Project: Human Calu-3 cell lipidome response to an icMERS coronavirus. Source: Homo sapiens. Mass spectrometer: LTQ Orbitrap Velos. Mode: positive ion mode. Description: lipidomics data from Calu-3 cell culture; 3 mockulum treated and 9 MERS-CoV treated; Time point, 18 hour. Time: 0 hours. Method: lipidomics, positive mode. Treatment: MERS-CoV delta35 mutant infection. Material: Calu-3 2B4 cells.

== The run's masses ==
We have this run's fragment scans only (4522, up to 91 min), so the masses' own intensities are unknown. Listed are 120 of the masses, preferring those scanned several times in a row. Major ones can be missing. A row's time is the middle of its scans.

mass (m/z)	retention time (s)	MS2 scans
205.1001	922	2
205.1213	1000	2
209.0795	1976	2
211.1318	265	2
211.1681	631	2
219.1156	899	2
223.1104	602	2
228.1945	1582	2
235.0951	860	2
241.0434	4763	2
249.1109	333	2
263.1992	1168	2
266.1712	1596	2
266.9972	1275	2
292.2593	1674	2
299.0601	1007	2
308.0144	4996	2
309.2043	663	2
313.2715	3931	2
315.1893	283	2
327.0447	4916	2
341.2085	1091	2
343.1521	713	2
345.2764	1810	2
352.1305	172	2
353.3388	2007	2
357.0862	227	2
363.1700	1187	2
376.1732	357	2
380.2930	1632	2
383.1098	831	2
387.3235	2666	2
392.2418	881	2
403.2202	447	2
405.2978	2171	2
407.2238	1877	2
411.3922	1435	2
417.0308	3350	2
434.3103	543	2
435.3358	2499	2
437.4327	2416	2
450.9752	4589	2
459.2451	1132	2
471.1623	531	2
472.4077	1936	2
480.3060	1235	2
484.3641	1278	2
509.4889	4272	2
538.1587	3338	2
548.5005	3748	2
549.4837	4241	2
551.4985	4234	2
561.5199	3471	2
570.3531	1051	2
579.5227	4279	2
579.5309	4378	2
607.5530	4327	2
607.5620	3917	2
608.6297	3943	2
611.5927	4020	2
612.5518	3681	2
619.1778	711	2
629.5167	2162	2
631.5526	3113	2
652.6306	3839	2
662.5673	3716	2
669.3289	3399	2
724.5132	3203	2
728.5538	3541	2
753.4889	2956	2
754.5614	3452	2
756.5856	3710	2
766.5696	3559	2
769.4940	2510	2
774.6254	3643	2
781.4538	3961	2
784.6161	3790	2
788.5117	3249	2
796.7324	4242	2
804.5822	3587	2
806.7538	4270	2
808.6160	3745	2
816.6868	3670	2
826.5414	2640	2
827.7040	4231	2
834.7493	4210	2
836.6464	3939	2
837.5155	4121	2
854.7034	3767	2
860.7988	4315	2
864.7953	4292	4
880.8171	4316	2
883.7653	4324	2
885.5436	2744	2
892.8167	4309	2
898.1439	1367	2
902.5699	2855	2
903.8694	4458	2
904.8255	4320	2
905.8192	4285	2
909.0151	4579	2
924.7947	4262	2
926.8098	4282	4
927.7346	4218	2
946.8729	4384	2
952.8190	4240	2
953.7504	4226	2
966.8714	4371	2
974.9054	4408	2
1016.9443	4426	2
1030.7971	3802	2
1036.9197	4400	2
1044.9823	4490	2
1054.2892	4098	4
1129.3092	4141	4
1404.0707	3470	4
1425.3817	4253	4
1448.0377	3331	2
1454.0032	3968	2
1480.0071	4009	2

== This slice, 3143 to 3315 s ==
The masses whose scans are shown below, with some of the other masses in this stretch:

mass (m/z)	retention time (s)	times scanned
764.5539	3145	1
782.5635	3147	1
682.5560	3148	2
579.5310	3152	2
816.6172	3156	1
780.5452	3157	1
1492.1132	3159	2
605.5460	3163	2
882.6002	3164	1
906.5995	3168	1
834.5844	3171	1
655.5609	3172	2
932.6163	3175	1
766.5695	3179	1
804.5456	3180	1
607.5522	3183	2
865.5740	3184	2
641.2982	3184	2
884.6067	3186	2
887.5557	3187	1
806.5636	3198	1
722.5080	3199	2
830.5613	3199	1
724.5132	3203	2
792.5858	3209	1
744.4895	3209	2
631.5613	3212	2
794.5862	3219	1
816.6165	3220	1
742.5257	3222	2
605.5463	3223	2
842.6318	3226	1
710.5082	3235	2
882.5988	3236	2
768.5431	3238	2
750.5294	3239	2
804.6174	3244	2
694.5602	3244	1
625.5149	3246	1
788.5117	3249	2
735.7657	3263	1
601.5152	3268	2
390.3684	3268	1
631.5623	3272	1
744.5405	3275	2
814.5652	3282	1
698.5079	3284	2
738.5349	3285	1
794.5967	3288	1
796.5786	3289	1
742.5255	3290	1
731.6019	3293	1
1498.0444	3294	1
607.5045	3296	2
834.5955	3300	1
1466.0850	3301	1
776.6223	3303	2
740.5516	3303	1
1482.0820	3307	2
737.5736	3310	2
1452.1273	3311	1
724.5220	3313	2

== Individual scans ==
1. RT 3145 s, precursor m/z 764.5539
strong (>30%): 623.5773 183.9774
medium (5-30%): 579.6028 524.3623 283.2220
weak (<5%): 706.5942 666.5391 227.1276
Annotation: Ion formula probably C44H79NO7P+. This scan alone may not settle the call.

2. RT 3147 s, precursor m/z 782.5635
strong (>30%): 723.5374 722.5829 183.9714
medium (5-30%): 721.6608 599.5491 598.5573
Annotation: Composition C44H81NO8P+; not identified further. This scan alone may not settle the call. Some main peaks are unassigned, so the spectrum may be mixed.

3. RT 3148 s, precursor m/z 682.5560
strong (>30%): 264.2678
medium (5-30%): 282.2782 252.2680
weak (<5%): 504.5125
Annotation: Likely the lipid HexCer 34:1;O2 (C40H77NO8, [M+H-H2O]+).
Peak formulas, by exact mass:
252.2680 C17H34N+
264.2678 C18H34N+
282.2782 C18H36NO+
504.5125 C34H66NO+

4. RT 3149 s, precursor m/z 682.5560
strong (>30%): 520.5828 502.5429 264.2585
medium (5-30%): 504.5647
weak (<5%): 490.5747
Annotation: Reads as inorganic or metal-containing ion.

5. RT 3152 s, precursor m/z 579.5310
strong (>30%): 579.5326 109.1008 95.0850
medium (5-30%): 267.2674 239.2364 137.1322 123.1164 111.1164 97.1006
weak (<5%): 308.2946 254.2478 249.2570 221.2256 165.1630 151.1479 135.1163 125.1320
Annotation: Ion formula probably C37H71O4+.
Peak formulas, by exact mass:
95.0850 C7H11+
97.1006 C7H13+
109.1008 C8H13+
111.1164 C8H15+
123.1164 C9H15+
125.1320 C9H17+
137.1322 C10H17+
151.1479 C11H19+
165.1630 C12H21+
221.2256 C16H29+
239.2364 C16H31O+
249.2570 C18H33+
267.2674 C18H35O+
579.5326 precursor

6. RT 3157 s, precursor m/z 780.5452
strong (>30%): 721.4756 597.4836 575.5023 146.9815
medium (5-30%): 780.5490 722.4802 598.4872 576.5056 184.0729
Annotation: Tentatively the lipid PC 34:2 (C42H80NO8P, [M+Na]+).
Peak formulas, by exact mass:
146.9815 C2H5NaO4P+
575.5023 C37H67O4+
721.4756 C39H71NaO8P+ (loss of C3H9N)
780.5490 precursor

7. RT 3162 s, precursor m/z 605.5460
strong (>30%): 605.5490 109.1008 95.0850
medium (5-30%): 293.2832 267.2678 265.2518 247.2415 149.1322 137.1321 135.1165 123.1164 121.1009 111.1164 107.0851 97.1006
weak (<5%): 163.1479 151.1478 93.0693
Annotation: Ion C39H73O4+, likely [M+H-H2O]+ of C39H74O5; structure open.
Peak formulas, by exact mass:
93.0693 C7H9+
95.0850 C7H11+
97.1006 C7H13+
107.0851 C8H11+
109.1008 C8H13+
111.1164 C8H15+
121.1009 C9H13+
123.1164 C9H15+
135.1165 C10H15+
137.1321 C10H17+
149.1322 C11H17+
151.1478 C11H19+
163.1479 C12H19+
247.2415 C18H31+
265.2518 C18H33O+
267.2678 C18H35O+
293.2832 C20H37O+
605.5490 precursor

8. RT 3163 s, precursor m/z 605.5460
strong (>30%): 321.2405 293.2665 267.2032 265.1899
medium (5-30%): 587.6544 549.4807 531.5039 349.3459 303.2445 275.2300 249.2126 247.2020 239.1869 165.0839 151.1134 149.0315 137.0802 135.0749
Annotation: Composition C39H73O4+; not identified further. This scan alone may not settle the call.

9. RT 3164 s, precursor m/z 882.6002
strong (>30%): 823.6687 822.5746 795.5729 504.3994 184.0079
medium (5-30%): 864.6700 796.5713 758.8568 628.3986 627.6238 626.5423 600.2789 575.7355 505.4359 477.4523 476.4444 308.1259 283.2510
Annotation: Ion formula probably C45H89NO13P+. This ion alone may not settle the call.
Peak formulas, by exact mass:
184.0079 C3H6NO8+
476.4444 C31H58NO2+
505.4359 C29H62O4P+
600.2789 C25H47NO13P+
627.6238 C40H83O4+
795.5729 C42H84O11P+ (loss of C3H5NO2)
796.5713 C41H83NO11P+ (loss of C4H6O2)

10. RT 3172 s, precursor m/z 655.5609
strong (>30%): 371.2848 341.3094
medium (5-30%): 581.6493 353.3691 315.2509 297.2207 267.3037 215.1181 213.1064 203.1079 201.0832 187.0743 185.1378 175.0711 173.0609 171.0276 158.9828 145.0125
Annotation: Composition C43H75O4+; not identified further. This scan alone may not settle the call.

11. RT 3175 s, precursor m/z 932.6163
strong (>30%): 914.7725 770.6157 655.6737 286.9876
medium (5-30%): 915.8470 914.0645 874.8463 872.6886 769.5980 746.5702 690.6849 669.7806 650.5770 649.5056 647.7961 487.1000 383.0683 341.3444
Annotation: Ion formula probably C49H91NO13P+.

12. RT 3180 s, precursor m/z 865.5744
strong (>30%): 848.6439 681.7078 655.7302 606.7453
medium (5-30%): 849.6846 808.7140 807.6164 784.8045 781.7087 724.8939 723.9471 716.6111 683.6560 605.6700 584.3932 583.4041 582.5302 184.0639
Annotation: Ion formula probably C45H86O13P+. This ion alone may not settle the call. Some main peaks are unassigned, so the spectrum may be mixed.

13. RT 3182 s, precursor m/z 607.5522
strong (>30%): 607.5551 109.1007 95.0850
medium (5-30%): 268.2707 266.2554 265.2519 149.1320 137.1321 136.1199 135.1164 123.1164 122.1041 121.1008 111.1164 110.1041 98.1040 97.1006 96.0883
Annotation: Fragments with one fitting formula: 149.1320 C11H17+, 137.1321 C10H17+, 135.1164 C10H15+, 123.1164 C9H15+, 121.1008 C9H13+, 111.1164 C8H15+, 109.1007 C8H13+, 97.1006 C7H13+, 95.0850 C7H11+. Tentative formulas, best first: C41H71N2O+, score 0.34. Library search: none.

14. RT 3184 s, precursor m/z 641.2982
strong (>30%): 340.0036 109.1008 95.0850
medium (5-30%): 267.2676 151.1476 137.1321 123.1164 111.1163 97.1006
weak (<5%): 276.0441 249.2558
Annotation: Fragments with one fitting formula: 151.1476 C11H19+, 137.1321 C10H17+, 123.1164 C9H15+, 111.1163 C8H15+, 109.1008 C8H13+, 97.1006 C7H13+, 95.0850 C7H11+. No confident formula. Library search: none.

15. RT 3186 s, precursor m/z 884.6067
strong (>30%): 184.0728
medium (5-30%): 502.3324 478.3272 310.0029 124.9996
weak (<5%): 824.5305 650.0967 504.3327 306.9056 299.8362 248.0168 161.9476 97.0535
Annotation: Level 3: PC 44:9 | C52H86NO8P | [M+H]+.
Peak formulas, by exact mass:
124.9996 C2H6O4P+
184.0728 C5H15NO4P+
478.3272 C24H49NO6P+
502.3324 C33H44NO3+

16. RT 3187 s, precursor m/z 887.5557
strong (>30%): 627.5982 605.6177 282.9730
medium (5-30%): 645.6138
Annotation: Ion formula probably C45H85NaO13P+. This scan alone may not settle the call.

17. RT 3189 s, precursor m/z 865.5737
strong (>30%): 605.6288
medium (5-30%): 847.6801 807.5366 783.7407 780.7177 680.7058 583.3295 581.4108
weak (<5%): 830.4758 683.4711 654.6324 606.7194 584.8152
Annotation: Ion formula probably C45H86O13P+. This ion alone may not settle the call.

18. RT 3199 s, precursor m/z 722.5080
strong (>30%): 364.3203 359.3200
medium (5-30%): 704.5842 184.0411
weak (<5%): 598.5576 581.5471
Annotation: Composition C41H73NO7P+; not identified further. This scan alone may not settle the call.
Peak formulas, by exact mass:
364.3203 C23H42NO2+

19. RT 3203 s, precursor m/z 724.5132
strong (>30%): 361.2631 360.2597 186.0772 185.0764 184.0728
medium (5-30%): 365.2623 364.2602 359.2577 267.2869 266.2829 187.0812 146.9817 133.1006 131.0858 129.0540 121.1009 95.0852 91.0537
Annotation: Composition C41H73NO7P+; not identified further. The selected precursor is its M+2 isotope peak.

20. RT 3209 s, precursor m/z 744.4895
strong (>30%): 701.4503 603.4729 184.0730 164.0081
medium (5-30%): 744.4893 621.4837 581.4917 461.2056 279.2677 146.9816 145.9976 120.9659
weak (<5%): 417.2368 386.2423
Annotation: Composition C41H72NNaO7P+; not identified further. Class: Glycerophospholipids.
Peak formulas, by exact mass:
145.9976 C2H6NNaO3P+
146.9816 C2H5NaO4P+
164.0081 C2H8NNaO4P+
279.2677 C19H35O+
386.2423 C18H38NNaO4P+
461.2056 C23H35NaO6P+
581.4917 C39H65O3+
603.4729 C39H64NaO3+
701.4503 C39H67NaO7P+ (loss of C2H5N)
744.4893 precursor

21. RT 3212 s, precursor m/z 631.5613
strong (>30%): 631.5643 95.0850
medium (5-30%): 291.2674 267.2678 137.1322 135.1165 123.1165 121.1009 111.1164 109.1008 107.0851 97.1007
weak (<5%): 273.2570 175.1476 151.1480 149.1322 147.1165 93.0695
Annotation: Ion formula probably C41H75O4+.
Peak formulas, by exact mass:
93.0695 C7H9+
95.0850 C7H11+
97.1007 C7H13+
107.0851 C8H11+
109.1008 C8H13+
111.1164 C8H15+
121.1009 C9H13+
123.1165 C9H15+
135.1165 C10H15+
137.1322 C10H17+
147.1165 C11H15+
149.1322 C11H17+
151.1480 C11H19+
175.1476 C13H19+
267.2678 C18H35O+
273.2570 C20H33+
291.2674 C20H35O+
631.5643 precursor

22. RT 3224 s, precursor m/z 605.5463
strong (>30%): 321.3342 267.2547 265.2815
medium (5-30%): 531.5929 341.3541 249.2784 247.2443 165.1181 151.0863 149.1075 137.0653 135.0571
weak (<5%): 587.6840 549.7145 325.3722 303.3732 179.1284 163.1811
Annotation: Ion formula probably C39H73O4+.

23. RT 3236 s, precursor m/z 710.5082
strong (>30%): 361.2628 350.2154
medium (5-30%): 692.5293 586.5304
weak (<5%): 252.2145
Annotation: Ion formula probably C40H73NO7P+.

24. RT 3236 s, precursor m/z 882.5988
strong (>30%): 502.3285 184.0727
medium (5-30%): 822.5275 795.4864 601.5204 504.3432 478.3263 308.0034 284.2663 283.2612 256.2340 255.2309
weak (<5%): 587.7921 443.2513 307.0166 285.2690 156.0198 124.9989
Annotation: phosphatidylcholine; PC 44:10; C52H84NO8P; [M+H]+.
Peak formulas, by exact mass:
124.9989 C2H6O4P+
184.0727 C5H15NO4P+
255.2309 C16H31O2+
283.2612 C18H35O2+
478.3263 C24H49NO6P+

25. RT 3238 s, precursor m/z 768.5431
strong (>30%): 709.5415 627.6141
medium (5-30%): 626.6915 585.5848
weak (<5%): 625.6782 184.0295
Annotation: Ion formula probably C41H80NNaO8P+. This scan alone may not settle the call.

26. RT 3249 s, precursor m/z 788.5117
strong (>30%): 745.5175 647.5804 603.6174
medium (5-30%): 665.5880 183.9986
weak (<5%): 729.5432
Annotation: Ion formula probably C43H76NNaO8P+. This scan alone may not settle the call. Some main peaks are unassigned, so the spectrum may be mixed.

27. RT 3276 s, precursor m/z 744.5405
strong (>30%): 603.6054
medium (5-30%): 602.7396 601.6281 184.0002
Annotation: Ion formula probably C41H77NO8P+. The selected precursor is its M+2 isotope peak.

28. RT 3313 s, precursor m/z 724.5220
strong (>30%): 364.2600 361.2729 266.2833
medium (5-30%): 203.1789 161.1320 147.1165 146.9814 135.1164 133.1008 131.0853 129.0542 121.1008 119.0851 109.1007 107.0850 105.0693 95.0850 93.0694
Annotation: Composition C41H75NO7P+; not identified further.
Peak formulas, by exact mass:
93.0694 C7H9+
95.0850 C7H11+
105.0693 C8H9+
107.0850 C8H11+
109.1007 C8H13+
119.0851 C9H11+
121.1008 C9H13+
129.0542 C6H9O3+
131.0853 C10H11+
133.1008 C10H13+
135.1164 C10H15+
147.1165 C11H15+
161.1320 C12H17+
203.1789 C15H23+
266.2833 C18H36N+
361.2729 C23H37O3+
364.2600 C18H39NO4P+

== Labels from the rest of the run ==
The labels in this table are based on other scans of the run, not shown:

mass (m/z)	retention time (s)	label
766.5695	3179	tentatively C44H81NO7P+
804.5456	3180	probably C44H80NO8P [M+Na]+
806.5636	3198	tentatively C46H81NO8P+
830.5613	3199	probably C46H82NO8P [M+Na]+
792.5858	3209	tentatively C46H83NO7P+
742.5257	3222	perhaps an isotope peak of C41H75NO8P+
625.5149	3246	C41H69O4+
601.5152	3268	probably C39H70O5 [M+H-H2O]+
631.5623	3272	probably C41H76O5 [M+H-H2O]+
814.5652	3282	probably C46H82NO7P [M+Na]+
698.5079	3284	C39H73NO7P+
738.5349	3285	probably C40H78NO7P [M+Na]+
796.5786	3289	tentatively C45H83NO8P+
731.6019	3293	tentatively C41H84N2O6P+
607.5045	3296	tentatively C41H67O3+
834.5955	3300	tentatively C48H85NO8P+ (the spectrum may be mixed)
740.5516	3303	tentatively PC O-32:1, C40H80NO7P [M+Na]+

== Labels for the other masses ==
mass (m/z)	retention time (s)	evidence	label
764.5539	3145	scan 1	tentatively C44H79NO7P+
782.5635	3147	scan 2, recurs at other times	probably C44H81NO8P+ (the spectrum may be mixed) (perhaps background, or a peak's tail)
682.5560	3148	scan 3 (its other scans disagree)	likely HexCer 34:1;O2, C40H77NO8 [M+H-H2O]+
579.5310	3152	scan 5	tentatively C37H71O4+
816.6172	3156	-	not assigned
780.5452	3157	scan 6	tentatively PC 34:2, C42H80NO8P [M+Na]+
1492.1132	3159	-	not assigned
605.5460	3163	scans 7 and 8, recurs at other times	probably C39H74O5 [M+H-H2O]+ (perhaps background, or a peak's tail)
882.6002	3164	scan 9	tentatively C45H89NO13P+
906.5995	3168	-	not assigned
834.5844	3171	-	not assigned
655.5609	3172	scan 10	probably C43H75O4+
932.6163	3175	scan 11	tentatively C49H91NO13P+
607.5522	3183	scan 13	not assigned
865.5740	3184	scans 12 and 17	tentatively C45H86O13P+ (the spectrum may be mixed)
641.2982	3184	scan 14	not assigned
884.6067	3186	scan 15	PC 44:9, C52H86NO8P [M+H]+
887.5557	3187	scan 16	tentatively C45H85NaO13P+
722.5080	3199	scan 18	probably C41H73NO7P+
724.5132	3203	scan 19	perhaps an isotope peak of C41H73NO7P+
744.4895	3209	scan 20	C41H72NNaO7P+
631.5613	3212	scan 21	tentatively C41H75O4+
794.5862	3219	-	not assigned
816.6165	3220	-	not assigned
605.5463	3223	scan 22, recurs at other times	tentatively C39H73O4+ (perhaps background, or a peak's tail)
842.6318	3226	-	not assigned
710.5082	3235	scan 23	tentatively C40H73NO7P+
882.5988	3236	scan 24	PC 44:10, C52H84NO8P [M+H]+
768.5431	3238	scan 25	tentatively C41H80NNaO8P+
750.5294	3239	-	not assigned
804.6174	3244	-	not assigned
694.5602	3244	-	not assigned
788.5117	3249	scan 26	tentatively C43H76NNaO8P+ (the spectrum may be mixed)
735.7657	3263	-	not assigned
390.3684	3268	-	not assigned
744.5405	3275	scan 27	perhaps an isotope peak of C41H77NO8P+
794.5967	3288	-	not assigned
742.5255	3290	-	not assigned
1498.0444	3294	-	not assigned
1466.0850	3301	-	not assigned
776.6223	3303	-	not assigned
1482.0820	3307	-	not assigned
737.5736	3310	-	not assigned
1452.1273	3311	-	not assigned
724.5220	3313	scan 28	C41H75NO7P+